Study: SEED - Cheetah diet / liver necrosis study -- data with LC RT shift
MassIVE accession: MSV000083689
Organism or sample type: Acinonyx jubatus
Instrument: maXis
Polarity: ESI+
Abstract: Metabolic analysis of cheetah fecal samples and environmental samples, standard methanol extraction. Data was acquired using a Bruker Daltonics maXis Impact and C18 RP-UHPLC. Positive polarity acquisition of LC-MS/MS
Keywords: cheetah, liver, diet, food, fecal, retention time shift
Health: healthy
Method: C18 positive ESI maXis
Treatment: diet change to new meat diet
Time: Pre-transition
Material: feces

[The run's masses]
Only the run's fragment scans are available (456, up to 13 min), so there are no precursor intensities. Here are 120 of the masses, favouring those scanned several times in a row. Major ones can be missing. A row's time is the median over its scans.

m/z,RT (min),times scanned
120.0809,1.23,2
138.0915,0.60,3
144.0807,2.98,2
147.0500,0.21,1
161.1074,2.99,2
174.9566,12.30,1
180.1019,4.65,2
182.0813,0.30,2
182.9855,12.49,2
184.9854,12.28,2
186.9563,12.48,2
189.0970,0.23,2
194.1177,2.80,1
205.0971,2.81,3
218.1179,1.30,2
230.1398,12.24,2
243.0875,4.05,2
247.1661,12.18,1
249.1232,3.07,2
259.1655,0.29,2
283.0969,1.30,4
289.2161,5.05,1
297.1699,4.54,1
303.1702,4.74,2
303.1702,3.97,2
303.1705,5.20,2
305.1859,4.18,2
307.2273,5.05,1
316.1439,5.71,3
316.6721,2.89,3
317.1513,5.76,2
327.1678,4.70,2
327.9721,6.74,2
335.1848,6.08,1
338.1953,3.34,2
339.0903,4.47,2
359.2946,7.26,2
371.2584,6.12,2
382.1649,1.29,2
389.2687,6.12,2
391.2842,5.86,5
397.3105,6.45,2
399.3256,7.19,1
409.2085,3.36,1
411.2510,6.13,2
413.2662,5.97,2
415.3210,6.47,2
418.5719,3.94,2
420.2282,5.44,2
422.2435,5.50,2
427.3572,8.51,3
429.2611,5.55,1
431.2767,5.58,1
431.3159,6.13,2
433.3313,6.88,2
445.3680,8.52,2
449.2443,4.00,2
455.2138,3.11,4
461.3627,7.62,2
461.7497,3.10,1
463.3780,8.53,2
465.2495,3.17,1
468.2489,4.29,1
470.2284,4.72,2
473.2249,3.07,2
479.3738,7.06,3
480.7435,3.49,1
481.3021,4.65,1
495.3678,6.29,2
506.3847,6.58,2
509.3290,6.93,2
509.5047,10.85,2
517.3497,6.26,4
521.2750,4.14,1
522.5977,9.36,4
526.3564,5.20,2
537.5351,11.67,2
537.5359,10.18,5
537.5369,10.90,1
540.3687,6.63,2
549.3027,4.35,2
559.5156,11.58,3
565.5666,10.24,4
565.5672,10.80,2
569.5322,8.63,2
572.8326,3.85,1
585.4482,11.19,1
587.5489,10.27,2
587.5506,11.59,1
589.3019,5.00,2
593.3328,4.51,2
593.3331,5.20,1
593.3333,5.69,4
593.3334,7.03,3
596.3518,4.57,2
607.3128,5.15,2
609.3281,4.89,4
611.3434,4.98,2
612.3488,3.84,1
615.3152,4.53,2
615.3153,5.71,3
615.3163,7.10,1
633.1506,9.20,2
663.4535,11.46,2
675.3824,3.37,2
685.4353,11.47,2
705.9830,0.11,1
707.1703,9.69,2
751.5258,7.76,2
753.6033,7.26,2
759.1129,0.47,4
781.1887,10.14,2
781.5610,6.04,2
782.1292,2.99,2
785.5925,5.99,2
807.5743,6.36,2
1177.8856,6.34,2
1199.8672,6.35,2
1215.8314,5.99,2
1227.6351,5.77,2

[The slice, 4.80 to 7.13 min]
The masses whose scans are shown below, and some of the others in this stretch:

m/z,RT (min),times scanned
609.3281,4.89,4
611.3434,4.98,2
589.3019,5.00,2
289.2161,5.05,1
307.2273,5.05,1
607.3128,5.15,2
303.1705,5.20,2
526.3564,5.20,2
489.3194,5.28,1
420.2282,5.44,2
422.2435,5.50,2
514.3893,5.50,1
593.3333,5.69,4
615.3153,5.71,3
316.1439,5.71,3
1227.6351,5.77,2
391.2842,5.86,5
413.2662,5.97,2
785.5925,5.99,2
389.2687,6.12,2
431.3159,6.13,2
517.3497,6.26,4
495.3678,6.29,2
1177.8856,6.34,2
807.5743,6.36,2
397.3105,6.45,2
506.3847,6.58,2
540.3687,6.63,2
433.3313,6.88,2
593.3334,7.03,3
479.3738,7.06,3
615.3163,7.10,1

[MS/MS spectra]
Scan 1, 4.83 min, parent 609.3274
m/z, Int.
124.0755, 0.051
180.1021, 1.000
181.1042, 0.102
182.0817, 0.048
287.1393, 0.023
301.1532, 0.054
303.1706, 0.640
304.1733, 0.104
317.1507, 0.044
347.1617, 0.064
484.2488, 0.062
C33H45N4O7+; most likely C33H44N4O7 as [M+H]+. No structure assigned. Class: Tetrapyrroles and derivatives.
Peak assignments:
124.0755 C7H10NO+
180.1021 C10H14NO2+
182.0817 C9H12NO3+
303.1706 C17H23N2O3+
317.1507 C17H21N2O4+
484.2488 C31H34NO4+

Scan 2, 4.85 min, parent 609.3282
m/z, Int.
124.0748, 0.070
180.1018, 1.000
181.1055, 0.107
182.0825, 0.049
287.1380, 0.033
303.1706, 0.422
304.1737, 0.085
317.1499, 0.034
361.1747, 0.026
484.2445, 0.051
C33H45N4O7+; most likely C33H44N4O7 as [M+H]+. No structure assigned. Class: Tetrapyrroles and derivatives.
Peak assignments:
180.1018 C10H14NO2+
303.1706 C17H23N2O3+
484.2445 C26H34N3O6+ loss of C7H11NO

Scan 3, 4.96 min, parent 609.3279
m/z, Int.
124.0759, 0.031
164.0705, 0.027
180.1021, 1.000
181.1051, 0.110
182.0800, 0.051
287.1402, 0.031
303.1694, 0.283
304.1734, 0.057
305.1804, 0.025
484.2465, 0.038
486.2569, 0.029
C33H45N4O7+; most likely C33H44N4O7 as [M+H]+. No structure assigned. Class: Tetrapyrroles and derivatives.
Peak assignments:
180.1021 C10H14NO2+

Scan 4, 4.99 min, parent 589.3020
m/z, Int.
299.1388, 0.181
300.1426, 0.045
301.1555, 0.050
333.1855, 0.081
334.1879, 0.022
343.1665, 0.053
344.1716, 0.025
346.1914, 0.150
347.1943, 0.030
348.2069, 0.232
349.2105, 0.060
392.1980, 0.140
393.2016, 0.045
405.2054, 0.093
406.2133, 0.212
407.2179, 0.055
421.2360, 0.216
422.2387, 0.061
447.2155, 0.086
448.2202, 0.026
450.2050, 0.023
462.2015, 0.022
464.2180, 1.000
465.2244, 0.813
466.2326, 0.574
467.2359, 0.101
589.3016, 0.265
C33H41N4O6+; most likely C33H40N4O6 as [M+H]+. No structure assigned. Class: Tetrapyrroles and derivatives.
Candidates for C33H40N4O6 [M+H]+, with the chance of each:
CC=C1C(=CC2=NC(=Cc3[nH]c(CC4NC(=O)C(CC)=C4C)c(C)c3CCC(=O)O)C(CCC(=O)O)=C2C)NC(=O)C1C (in silico) 13%
something else 87%
Peak assignments:
299.1388 C17H19N2O3+
301.1555 C17H21N2O3+
333.1855 C23H25O2+
343.1665 C19H23N2O4+
346.1914 C22H24N3O+
348.2069 C22H26N3O+
392.1980 C23H26N3O3+ loss of C10H15NO3
405.2054 C26H29O4+ loss of C7H12N4O2
406.2133 C24H28N3O3+ loss of C9H13NO3
421.2360 C25H31N3O3+•
464.2180 C26H30N3O5+ loss of C7H11NO
466.2326 C26H32N3O5+ loss of C7H9NO
589.3016 C33H41N4O6+ precursor

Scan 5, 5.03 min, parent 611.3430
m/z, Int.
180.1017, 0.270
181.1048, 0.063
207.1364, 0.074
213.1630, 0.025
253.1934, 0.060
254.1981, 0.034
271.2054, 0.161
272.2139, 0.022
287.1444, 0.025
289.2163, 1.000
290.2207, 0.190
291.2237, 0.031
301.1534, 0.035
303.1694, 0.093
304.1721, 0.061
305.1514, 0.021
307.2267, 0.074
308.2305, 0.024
Ion formula probably C33H47N4O7+. This scan alone may not settle the call.
Peak assignments:
180.1017 C10H14NO2+
271.2054 C19H27O+
289.2163 C19H29O2+
303.1694 C17H23N2O3+
307.2267 C19H31O3+

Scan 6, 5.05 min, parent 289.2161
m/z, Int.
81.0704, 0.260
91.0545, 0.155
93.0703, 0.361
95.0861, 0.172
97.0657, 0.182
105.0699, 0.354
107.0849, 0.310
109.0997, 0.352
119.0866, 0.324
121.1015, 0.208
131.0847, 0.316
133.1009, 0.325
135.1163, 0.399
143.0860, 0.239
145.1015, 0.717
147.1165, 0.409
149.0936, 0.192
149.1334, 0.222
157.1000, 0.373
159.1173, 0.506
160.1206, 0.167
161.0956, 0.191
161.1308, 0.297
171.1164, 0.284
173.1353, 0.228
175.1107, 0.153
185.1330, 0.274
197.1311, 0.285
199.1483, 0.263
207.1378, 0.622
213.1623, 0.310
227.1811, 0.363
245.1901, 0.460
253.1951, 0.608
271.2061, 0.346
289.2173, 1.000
C19H29O2+; most likely C19H28O2 as [M+H]+. No structure assigned. Class: Steroids and steroid derivatives.
Peak assignments:
81.0704 C6H9+
91.0545 C7H7+ loss of C12H22O2
93.0703 C7H9+ loss of C12H20O2
95.0861 C7H11+ loss of C12H18O2
97.0657 C6H9O+ loss of C13H20O
105.0699 C8H9+ loss of C11H20O2
107.0849 C8H11+ loss of C11H18O2
121.1015 C9H13+ loss of C10H16O2
131.0847 C10H11+ loss of C9H18O2
133.1009 C10H13+ loss of C9H16O2
135.1163 C10H15+ loss of C9H14O2
143.0860 C11H11+ loss of C8H18O2
145.1015 C11H13+ loss of C8H16O2
147.1165 C11H15+ loss of C8H14O2
149.1334 C11H17+ loss of C8H12O2
159.1173 C12H15+ loss of C7H14O2
161.0956 C11H13O+ loss of C8H16O
171.1164 C13H15+ loss of C6H14O2
185.1330 C14H17+ loss of C5H12O2
199.1483 C15H19+ loss of C4H10O2
207.1378 C13H19O2+ loss of C6H10
245.1901 C17H25O+ loss of C2H4O
253.1951 C19H25+ loss of 2 H2O
271.2061 C19H27O+ loss of H2O
289.2173 C19H29O2+ precursor

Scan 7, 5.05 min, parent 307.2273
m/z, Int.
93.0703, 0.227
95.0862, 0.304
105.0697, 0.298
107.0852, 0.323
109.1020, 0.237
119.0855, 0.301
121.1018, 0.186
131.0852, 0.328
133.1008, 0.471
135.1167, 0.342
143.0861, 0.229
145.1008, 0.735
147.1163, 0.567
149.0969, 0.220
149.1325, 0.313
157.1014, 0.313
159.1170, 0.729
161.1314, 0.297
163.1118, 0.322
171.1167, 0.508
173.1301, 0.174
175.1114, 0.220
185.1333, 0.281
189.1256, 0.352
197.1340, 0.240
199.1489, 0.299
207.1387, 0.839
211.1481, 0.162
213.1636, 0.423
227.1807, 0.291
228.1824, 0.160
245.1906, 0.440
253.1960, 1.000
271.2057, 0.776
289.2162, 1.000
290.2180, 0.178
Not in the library, but it fragments like 11-Keto-pregnanediol (CC(O)C1CCC2C3CCC4CC(O)CCC4(C)C3C(=O)CC12C) offset by -28.0313 = -C2H4. 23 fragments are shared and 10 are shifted. That gives C19H30O3 ([M+H]+). Treat the relationship as a lead only.
Peak assignments:
93.0703 C7H9+
95.0862 C7H11+
105.0697 C8H9+
107.0852 C8H11+
109.1020 C8H13+ loss of C11H18O3
119.0855 C9H11+ loss of C10H20O3
121.1018 C9H13+ loss of C10H18O3
131.0852 C10H11+ loss of C9H20O3
133.1008 C10H13+ loss of C9H18O3
135.1167 C10H15+ loss of C9H16O3
143.0861 C11H11+
145.1008 C11H13+ loss of C8H18O3
147.1163 C11H15+ loss of C8H16O3
149.0969 C10H13O+ loss of C9H18O2
149.1325 C11H17+ loss of C8H14O3
157.1014 C12H13+
159.1170 C12H15+ loss of C7H16O3
207.1387 C13H19O2+ loss of C6H12O
213.1636 C16H21+
253.1960 C19H25+ loss of 3 H2O
271.2057 C19H27O+ loss of 2 H2O
289.2162 C19H29O2+ loss of H2O

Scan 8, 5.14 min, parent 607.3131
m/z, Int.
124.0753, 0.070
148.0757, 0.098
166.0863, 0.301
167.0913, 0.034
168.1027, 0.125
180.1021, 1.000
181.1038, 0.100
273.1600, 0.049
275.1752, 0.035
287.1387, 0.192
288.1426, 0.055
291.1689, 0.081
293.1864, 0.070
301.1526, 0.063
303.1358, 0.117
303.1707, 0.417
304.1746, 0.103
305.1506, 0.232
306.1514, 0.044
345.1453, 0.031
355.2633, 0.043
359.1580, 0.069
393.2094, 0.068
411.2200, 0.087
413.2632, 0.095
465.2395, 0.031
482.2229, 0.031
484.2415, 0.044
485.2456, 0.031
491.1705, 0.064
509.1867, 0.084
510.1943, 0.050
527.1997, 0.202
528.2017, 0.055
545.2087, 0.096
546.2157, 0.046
C33H43N4O7+; most likely C33H42N4O7 as [M+H]+. No structure assigned.
Peak assignments:
124.0753 C7H10NO+
148.0757 C9H10NO+
166.0863 C9H12NO2+
168.1027 C9H14NO2+
180.1021 C10H14NO2+
273.1600 C16H21N2O2+
287.1387 C16H19N2O3+
293.1864 C16H25N2O3+
303.1358 C19H17N3O+•
303.1707 C17H23N2O3+
305.1506 C16H21N2O4+
355.2633 C24H35O2+

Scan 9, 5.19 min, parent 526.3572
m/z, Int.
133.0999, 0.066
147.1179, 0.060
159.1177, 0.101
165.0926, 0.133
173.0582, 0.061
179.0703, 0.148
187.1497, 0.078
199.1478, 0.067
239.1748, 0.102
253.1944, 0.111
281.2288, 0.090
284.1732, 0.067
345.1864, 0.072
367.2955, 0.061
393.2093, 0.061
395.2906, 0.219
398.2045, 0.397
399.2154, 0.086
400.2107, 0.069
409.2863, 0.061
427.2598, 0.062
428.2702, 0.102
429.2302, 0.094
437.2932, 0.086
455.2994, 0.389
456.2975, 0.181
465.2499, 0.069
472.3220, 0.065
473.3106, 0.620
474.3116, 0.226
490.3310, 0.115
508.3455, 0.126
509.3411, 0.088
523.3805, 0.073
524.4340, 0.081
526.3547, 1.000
Ion formula probably C29H52NO5S+. This scan alone may not settle the call.

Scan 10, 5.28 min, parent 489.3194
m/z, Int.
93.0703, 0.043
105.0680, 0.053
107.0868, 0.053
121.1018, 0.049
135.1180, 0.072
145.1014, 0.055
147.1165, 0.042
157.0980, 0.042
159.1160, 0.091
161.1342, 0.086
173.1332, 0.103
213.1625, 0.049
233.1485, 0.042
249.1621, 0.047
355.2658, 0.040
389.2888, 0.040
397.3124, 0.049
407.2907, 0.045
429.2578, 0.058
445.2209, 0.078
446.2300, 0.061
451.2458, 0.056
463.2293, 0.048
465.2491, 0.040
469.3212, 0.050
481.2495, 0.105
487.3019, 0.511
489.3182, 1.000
Ion formula probably C27H46NaO6+.

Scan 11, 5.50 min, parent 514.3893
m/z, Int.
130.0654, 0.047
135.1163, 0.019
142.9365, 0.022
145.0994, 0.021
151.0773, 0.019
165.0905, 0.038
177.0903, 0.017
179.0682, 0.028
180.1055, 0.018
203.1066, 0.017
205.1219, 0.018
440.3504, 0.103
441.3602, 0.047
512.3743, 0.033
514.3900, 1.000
Ion formula probably C32H52NO4+.

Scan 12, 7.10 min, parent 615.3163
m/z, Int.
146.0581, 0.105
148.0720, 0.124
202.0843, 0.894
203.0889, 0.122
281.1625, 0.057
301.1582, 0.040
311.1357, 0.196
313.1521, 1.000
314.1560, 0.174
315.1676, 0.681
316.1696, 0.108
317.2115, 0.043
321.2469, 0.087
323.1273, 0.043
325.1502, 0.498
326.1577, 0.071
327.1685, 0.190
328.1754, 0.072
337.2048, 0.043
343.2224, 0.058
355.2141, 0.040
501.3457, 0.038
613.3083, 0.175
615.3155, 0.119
Tentatively Urobilinogen, CCC1=C(C)C(Cc2[nH]c(Cc3[nH]c(CC4NC(=O)C(C)=C4CC)c(C)c3CCC(=O)O)c(CCC(=O)O)c2C)NC1=O (C33H44N4O6, [M+Na]+). Class: Tetrapyrroles and derivatives.
Candidates for C33H44N4O6 [M+Na]+, with the chance of each:
Urobilinogen, CCC1=C(C)C(Cc2[nH]c(Cc3[nH]c(CC4NC(=O)C(C)=C4CC)c(C)c3CCC(=O)O)c(CCC(=O)O)c2C)NC1=O 54%
CCC1=C(C)C(Cc2[nH]c(Cc3[nH]c(CC4NC(=O)C(CC)=C4C)c(C)c3CCC(=O)O)c(CCC(=O)O)c2C)NC1=O 16%
something else 30%
Peak assignments:
146.0581 C7H9NNaO+
148.0720 C4H10N3O3+
202.0843 C10H13NNaO2+
281.1625 C16H22N2NaO+
313.1521 C16H22N2NaO3+
317.2115 C20H29O3+
325.1502 C14H21N4O5+
326.1577 C14H25NNaO6+
327.1685 C17H24N2NaO3+
328.1754 C16H26NO6+
343.2224 C17H31N2O5+

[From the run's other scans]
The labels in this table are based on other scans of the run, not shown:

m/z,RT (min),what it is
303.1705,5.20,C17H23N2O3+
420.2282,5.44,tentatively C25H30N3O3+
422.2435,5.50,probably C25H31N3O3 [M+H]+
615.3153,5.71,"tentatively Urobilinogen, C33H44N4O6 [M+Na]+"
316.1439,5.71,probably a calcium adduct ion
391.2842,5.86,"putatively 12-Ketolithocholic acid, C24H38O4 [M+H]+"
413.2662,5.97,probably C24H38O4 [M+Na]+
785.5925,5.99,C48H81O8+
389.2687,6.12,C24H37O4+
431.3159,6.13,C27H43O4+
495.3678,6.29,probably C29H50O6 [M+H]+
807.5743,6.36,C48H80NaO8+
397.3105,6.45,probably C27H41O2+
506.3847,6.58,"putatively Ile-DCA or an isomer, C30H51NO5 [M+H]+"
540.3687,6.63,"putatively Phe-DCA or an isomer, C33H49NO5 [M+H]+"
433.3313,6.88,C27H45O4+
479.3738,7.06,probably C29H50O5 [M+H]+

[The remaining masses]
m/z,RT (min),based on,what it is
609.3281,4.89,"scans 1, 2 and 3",probably C33H44N4O7 [M+H]+
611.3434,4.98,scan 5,tentatively C33H47N4O7+
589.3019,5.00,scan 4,probably C33H40N4O6 [M+H]+
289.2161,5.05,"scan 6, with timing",probably [M+H-H2O]+ of the molecule that gives 307.2273 (C19H30O3)
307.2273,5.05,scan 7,probably C19H30O3 [M+H]+
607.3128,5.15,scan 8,probably C33H42N4O7 [M+H]+
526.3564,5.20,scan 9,tentatively C29H52NO5S+
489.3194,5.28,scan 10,tentatively C27H46NaO6+
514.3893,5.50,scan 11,tentatively C32H52NO4+
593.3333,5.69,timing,probably [M+H]+ of the molecule that gives 615.3153 (tentatively Urobilinogen)
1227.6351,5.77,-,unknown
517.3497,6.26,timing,probably [M+Na]+ of the molecule that gives 495.3678 (C29H50O6)
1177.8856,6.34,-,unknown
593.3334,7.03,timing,probably [M+H]+ of the molecule that gives 615.3163 (tentatively Urobilinogen)
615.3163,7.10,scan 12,"tentatively Urobilinogen, C33H44N4O6 [M+Na]+"

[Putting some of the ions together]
- At 5.05 min, 2 masses probably come from one molecule, C19H30O3: 307.2273 [M+H]+ and 289.2161 [M+H-H2O]+.
- At 5.71 min, 2 masses probably come from one molecule, tentatively Urobilinogen (C33H44N4O6): 615.3153 [M+Na]+ and 593.3333 [M+H]+.
- At 6.29 min, 2 masses probably come from one molecule, C29H50O6: 495.3678 [M+H]+ and 517.3497 [M+Na]+.
- At 7.10 min, 2 masses probably come from one molecule, tentatively Urobilinogen (C33H44N4O6): 615.3163 [M+Na]+ and 593.3334 [M+H]+.